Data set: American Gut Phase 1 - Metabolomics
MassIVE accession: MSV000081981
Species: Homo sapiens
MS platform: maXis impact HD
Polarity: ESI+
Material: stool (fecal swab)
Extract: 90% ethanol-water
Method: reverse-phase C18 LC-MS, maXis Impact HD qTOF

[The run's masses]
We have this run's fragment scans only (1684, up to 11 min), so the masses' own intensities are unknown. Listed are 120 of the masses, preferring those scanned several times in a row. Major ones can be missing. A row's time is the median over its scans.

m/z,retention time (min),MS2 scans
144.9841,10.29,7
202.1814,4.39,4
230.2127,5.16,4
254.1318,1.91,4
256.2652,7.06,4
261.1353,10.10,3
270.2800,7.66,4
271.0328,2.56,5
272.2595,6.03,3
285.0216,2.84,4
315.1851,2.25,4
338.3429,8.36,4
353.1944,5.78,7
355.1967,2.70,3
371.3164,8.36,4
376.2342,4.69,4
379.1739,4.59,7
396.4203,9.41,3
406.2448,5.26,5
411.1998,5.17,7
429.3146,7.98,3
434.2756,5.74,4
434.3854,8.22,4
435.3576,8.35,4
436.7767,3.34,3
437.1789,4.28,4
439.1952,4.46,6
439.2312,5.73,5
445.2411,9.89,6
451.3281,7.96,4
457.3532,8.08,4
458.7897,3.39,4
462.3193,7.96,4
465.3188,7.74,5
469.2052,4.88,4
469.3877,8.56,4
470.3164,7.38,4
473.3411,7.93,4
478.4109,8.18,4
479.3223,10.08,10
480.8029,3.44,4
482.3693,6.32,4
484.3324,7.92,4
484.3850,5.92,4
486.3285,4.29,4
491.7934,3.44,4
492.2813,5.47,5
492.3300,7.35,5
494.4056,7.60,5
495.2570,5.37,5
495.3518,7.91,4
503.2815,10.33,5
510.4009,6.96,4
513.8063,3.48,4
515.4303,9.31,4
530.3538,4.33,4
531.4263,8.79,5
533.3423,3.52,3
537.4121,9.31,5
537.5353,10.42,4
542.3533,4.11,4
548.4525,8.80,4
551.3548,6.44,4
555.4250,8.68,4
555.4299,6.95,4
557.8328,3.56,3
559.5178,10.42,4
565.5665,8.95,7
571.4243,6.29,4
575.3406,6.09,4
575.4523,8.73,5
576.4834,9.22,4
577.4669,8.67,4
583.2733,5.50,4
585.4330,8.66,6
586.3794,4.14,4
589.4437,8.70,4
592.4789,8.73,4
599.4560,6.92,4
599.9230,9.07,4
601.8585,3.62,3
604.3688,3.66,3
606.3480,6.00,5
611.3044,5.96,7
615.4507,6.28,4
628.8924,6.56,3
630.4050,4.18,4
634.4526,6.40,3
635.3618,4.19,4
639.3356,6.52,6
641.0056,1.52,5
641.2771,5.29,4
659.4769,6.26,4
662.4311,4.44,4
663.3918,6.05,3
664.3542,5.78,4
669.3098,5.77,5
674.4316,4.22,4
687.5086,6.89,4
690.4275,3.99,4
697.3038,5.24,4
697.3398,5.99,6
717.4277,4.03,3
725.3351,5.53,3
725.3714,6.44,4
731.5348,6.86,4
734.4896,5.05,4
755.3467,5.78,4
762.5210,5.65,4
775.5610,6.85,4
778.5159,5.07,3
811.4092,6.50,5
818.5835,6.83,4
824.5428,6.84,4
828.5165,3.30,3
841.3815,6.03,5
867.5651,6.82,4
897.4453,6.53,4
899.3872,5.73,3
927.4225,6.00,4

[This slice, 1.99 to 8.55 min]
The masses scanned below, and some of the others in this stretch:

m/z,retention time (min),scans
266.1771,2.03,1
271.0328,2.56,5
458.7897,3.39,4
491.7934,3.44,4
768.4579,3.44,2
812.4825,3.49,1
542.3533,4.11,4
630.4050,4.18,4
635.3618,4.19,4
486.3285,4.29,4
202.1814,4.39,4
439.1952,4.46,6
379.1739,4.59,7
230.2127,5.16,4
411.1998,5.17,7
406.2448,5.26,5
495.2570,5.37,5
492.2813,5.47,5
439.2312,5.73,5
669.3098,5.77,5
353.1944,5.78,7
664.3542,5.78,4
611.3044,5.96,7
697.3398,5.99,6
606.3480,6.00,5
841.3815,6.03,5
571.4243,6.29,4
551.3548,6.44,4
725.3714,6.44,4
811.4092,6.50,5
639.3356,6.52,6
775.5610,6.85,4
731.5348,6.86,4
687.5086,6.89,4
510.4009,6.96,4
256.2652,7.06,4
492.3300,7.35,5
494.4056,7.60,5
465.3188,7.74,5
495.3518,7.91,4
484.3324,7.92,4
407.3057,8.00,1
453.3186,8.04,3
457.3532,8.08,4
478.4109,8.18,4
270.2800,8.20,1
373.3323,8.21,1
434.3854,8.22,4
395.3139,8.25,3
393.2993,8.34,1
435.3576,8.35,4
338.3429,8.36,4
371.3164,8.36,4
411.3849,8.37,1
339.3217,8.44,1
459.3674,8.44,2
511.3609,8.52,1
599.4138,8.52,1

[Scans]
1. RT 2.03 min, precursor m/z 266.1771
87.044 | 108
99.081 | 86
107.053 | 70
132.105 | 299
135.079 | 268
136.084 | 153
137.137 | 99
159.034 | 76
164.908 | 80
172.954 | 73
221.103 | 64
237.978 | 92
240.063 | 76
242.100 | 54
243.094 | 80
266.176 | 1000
Fragments with one fitting formula: 99.081 C6H11O+.

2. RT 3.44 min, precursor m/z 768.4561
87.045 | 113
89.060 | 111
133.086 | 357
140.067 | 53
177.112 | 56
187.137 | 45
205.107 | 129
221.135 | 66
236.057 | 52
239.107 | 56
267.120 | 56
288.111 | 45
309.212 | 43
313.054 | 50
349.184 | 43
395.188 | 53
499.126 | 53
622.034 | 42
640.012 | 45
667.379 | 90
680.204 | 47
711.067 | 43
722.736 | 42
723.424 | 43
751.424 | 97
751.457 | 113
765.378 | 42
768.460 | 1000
Fragments with one fitting formula: 89.060 C4H9O2+, 87.045 C4H7O2+. Often a marker: 89.060 (polyethylene glycol unit); isomers are possible.

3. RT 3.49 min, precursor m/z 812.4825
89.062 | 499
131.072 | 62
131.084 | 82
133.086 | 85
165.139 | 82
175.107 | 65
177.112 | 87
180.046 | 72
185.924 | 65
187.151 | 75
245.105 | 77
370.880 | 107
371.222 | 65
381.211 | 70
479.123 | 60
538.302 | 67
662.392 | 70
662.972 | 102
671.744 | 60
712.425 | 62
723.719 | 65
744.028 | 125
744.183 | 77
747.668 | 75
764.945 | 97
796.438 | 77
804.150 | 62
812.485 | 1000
Fragments with one fitting formula: 165.139 C10H17N2+.

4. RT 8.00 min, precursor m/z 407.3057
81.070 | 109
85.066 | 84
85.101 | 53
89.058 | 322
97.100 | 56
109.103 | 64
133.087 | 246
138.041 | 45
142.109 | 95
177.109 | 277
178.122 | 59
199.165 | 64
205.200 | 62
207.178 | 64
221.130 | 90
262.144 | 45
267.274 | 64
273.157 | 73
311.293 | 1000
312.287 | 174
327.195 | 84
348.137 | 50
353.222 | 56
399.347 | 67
Fragments with one fitting formula: 85.101 C6H13+, 81.070 C6H9+.

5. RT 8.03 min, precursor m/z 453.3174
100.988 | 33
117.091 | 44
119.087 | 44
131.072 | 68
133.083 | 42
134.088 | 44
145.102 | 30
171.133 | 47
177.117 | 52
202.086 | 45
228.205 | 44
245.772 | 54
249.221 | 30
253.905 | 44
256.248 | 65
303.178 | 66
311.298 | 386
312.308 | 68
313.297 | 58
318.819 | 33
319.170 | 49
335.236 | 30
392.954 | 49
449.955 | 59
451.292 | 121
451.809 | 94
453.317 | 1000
Ion formula probably C24H46NaO6+. A better scan would help confirm this.

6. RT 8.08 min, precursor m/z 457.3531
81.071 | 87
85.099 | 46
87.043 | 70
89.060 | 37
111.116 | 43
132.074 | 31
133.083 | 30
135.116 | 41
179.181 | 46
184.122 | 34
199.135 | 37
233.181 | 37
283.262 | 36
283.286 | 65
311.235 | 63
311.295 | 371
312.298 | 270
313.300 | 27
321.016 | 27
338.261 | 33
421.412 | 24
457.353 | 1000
Ion formula probably C26H49O6+. A better scan would help confirm this.
Fragment ions:
  81.071 = C6H9+
  87.043 = C4H7O2+
  135.116 = C10H15+
  283.262 = C18H35O2+ (C8H14O4 lost)
  311.295 = C20H39O2+ (C6H10O4 lost)
  457.353 = C26H49O6+ precursor

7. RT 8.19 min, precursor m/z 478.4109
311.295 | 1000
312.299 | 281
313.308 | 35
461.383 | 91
Composition C26H56NO6+; not identified further. Much of the strong signal is not assigned to this ion.

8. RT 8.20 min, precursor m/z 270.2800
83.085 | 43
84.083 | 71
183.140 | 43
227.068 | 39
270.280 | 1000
Ion formula probably C17H36NO+.

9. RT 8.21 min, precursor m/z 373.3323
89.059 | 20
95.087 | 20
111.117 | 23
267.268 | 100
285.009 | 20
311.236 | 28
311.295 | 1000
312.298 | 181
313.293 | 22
C22H45O4+; most likely C22H44O4 as [M+H]+. No structure assigned. A better scan would help confirm this.
Fragment ions:
  267.268 = C18H35O+ (C4H10O3 lost)
  311.295 = C20H39O2+ (C2H6O2 lost)
Candidates for C22H44O4 [M+H]+, with the chance of each:
  2-(2-hydroxyethoxy)ethyl octadecanoate, CCCCCCCCCCCCCCCCCC(=O)OCCOCCO 31%
  2-(2-hydroxyethoxy)ethyl 16-methylheptadecanoate, CC(C)CCCCCCCCCCCCCCC(=O)OCCOCCO 5%
  2-(2-hydroxyethoxy)ethyl 2-octyldecanoate, CCCCCCCCC(CCCCCCCC)C(=O)OCCOCCO 3%
  none of these 61%

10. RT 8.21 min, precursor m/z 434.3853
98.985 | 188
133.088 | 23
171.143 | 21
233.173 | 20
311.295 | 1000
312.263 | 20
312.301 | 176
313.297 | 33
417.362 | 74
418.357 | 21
Composition C24H52NO5+; not identified further. Much of the strong signal is not assigned to this ion.

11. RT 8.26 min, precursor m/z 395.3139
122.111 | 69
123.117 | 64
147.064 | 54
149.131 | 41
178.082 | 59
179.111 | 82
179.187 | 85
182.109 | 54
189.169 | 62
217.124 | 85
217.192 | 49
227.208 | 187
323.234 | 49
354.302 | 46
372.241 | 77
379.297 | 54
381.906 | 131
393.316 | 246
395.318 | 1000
Appears at about the same time as scan 9, and together they fit one molecule, C22H44O4, as [M+H]+ there and [M+Na]+ here. Without that clue: Ion formula probably C24H43O4+. A better scan would help confirm this.

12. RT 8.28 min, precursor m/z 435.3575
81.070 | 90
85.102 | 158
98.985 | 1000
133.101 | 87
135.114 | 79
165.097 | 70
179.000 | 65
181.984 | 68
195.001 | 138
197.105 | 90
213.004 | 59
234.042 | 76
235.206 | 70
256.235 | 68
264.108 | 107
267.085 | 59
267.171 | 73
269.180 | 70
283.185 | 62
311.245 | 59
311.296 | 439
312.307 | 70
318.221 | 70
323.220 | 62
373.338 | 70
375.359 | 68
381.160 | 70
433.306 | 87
Tentatively Tris(2-ethylhexyl)phosphate, CCCCC(CC)COP(=O)(OCC(CC)CCCC)OCC(CC)CCCC (C24H51O4P, [M+H]+). Likely class: Organic phosphoric acids and derivatives. A better scan would help confirm this.
Fragment ions:
  81.070 = C6H9+
  98.985 = H4O4P+
  235.206 = C16H27O+
  267.171 = C12H28O4P+ (C12H24 lost)
Candidates for C24H51O4P [M+H]+, with the chance of each:
  Tris(2-ethylhexyl)phosphate, CCCCC(CC)COP(=O)(OCC(CC)CCCC)OCC(CC)CCCC 52%
  trioctyl phosphate, CCCCCCCCOP(=O)(OCCCCCCCC)OCCCCCCCC 6%
  none of these 42%

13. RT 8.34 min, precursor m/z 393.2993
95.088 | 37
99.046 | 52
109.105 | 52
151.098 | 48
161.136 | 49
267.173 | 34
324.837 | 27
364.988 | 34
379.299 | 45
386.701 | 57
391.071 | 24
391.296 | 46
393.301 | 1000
Ion formula probably C24H41O4+. A better scan would help confirm this.

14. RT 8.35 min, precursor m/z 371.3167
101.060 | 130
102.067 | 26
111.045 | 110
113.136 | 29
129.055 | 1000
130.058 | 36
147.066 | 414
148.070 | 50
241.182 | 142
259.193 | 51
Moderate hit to Di(2-ethylhexyl) adipate, CCCCC(CC)COC(=O)CCCCC(=O)OCC(CC)CCCC; C22H42O4 as [M+H]+. The formula is firmer than the structure. Class: Lipids and lipid-like molecules > Fatty Acyls.
Fragment ions:
  101.060 = C5H9O2+
  111.045 = C6H7O2+
  129.055 = C6H9O3+
  147.066 = C6H11O4+

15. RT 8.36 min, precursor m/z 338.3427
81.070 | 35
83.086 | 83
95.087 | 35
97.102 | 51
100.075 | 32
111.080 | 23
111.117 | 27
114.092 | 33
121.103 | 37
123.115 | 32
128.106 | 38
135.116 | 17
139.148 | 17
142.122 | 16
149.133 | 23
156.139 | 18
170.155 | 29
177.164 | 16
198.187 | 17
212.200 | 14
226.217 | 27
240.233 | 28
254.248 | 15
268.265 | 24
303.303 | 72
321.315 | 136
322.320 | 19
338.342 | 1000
A weak lead: FA 22:1 amide, C22H43NO, [M+H]+.
Fragment ions:
  81.070 = C6H9+
  83.086 = C6H11+
  97.102 = C7H13+
  100.075 = C5H10NO+
  111.080 = C7H11O+
  111.117 = C8H15+
  128.106 = C7H14NO+
  135.116 = C10H15+
  139.148 = C10H19+ (C12H25NO lost)
  142.122 = C8H16NO+ (C14H28 lost)
  149.133 = C11H17+
  156.139 = C9H18NO+ (C13H26 lost)
  170.155 = C10H20NO+ (C12H24 lost)
  177.164 = C13H21+
  212.200 = C13H26NO+ (C9H18 lost)
  226.217 = C14H28NO+ (C8H16 lost)
  240.233 = C15H30NO+ (C7H14 lost)
  254.248 = C16H32NO+ (C6H12 lost)
  303.303 = C22H39+ (H2O + NH3 lost)
  321.315 = C22H41O+ (NH3 lost)
  338.342 = C22H44NO+ precursor

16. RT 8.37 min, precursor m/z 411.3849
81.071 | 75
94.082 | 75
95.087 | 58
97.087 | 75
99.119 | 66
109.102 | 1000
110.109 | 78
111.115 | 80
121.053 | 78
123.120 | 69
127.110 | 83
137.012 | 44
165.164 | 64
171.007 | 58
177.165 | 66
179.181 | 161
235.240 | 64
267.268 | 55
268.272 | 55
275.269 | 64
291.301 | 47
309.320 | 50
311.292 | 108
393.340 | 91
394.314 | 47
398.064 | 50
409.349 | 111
Composition C26H51O3+; not identified further. A better scan would help confirm this.

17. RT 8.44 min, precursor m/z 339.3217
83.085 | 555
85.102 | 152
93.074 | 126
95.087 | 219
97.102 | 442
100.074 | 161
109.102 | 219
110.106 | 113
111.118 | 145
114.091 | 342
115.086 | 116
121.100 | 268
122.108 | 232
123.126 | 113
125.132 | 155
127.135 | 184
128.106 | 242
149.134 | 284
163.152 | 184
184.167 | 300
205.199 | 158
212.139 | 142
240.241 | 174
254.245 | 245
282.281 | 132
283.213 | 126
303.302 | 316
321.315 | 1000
Fragments with one fitting formula: 125.132 C9H17+, 121.100 C9H13+, 115.086 C5H11N2O+, 114.091 C6H12NO+, 109.102 C8H13+, 97.102 C7H13+, 85.102 C6H13+, 83.085 C6H11+.

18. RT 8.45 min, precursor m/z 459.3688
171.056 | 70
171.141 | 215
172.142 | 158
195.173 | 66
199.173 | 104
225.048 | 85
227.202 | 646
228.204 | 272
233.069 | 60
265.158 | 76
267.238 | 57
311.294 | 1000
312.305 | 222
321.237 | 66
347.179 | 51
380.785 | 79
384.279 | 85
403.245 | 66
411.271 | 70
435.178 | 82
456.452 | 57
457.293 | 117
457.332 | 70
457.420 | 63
Ion formula probably C26H51O6+. A better scan would help confirm this.

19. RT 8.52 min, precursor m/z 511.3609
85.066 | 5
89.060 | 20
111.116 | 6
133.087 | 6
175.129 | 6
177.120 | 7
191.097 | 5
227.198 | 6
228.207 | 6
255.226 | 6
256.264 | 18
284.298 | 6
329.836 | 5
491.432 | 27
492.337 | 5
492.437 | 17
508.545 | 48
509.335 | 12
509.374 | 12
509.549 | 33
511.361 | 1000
Ion formula probably C27H52NaO7+. This ion alone may not settle the call.

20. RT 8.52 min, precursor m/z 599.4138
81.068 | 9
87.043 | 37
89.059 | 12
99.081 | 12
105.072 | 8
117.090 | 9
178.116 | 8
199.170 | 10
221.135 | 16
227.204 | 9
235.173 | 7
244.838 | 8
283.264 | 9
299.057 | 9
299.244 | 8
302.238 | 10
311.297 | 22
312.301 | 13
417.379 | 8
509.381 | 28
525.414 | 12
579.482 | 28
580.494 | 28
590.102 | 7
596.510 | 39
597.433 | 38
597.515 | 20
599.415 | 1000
Ion formula probably C33H59O9+. A better scan would help confirm this.

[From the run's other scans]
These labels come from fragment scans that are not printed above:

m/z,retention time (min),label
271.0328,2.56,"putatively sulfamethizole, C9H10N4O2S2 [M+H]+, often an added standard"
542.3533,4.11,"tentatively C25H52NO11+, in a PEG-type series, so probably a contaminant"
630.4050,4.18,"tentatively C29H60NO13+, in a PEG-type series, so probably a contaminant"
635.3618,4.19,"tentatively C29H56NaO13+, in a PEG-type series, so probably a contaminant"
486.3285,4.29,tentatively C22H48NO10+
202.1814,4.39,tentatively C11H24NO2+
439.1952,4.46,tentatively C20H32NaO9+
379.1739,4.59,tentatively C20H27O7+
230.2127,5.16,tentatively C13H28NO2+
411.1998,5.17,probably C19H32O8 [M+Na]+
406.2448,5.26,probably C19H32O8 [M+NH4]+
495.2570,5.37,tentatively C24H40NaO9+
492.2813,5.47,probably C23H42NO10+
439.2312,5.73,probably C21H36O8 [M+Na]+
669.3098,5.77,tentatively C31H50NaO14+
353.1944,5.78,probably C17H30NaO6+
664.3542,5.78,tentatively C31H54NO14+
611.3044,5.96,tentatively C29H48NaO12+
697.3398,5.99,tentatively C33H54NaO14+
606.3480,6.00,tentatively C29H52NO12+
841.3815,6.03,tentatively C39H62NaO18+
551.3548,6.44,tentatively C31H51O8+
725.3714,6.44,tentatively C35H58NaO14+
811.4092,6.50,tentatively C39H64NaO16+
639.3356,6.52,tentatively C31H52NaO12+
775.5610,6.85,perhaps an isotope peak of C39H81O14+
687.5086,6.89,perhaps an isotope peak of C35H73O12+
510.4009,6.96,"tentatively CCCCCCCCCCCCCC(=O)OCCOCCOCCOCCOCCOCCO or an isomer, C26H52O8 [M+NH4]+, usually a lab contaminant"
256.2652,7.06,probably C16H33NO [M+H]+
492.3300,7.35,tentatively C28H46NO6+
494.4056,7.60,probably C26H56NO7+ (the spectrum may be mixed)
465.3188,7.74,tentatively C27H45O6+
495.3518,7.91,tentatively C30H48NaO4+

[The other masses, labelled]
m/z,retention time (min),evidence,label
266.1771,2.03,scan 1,no label
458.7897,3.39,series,"probably an ethoxylated polymer, in a series with steps of C2H4O"
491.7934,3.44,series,"probably an ethoxylated polymer, in a series with steps of C2H4O"
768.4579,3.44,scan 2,no label
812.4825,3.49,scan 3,no label
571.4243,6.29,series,"probably an ethoxylated polymer, in a series with steps of C2H4O"
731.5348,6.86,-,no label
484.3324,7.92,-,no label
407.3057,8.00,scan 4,no label
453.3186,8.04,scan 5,tentatively C24H46NaO6+
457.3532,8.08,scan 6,tentatively C26H49O6+
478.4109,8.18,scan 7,probably C26H56NO6+ (the spectrum may be mixed)
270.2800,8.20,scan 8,tentatively C17H36NO+
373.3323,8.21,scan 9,probably C22H44O4 [M+H]+
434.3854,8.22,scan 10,probably C24H52NO5+ (the spectrum may be mixed)
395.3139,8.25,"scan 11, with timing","tentatively C24H43O4+, though it may just be [M+Na]+ of the molecule that gives 373.3323 (C22H44O4)"
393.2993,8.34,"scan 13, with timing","tentatively C24H41O4+, though it may just be [M+Na]+ of the molecule that gives 371.3164 (tentatively Di(2-ethylhexyl) adipate or an isomer), usually a lab contaminant"
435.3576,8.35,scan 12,"tentatively Tris(2-ethylhexyl)phosphate, C24H51O4P [M+H]+, usually a lab contaminant"
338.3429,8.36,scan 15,"tentatively FA 22:1 amide, C22H43NO [M+H]+, usually a lab contaminant"
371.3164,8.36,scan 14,"tentatively Di(2-ethylhexyl) adipate or an isomer, C22H42O4 [M+H]+, usually a lab contaminant"
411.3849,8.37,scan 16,probably C26H51O3+
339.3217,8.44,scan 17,no label
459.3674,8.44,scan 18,tentatively C26H51O6+
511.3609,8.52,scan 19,tentatively C27H52NaO7+
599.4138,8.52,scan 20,tentatively C33H59O9+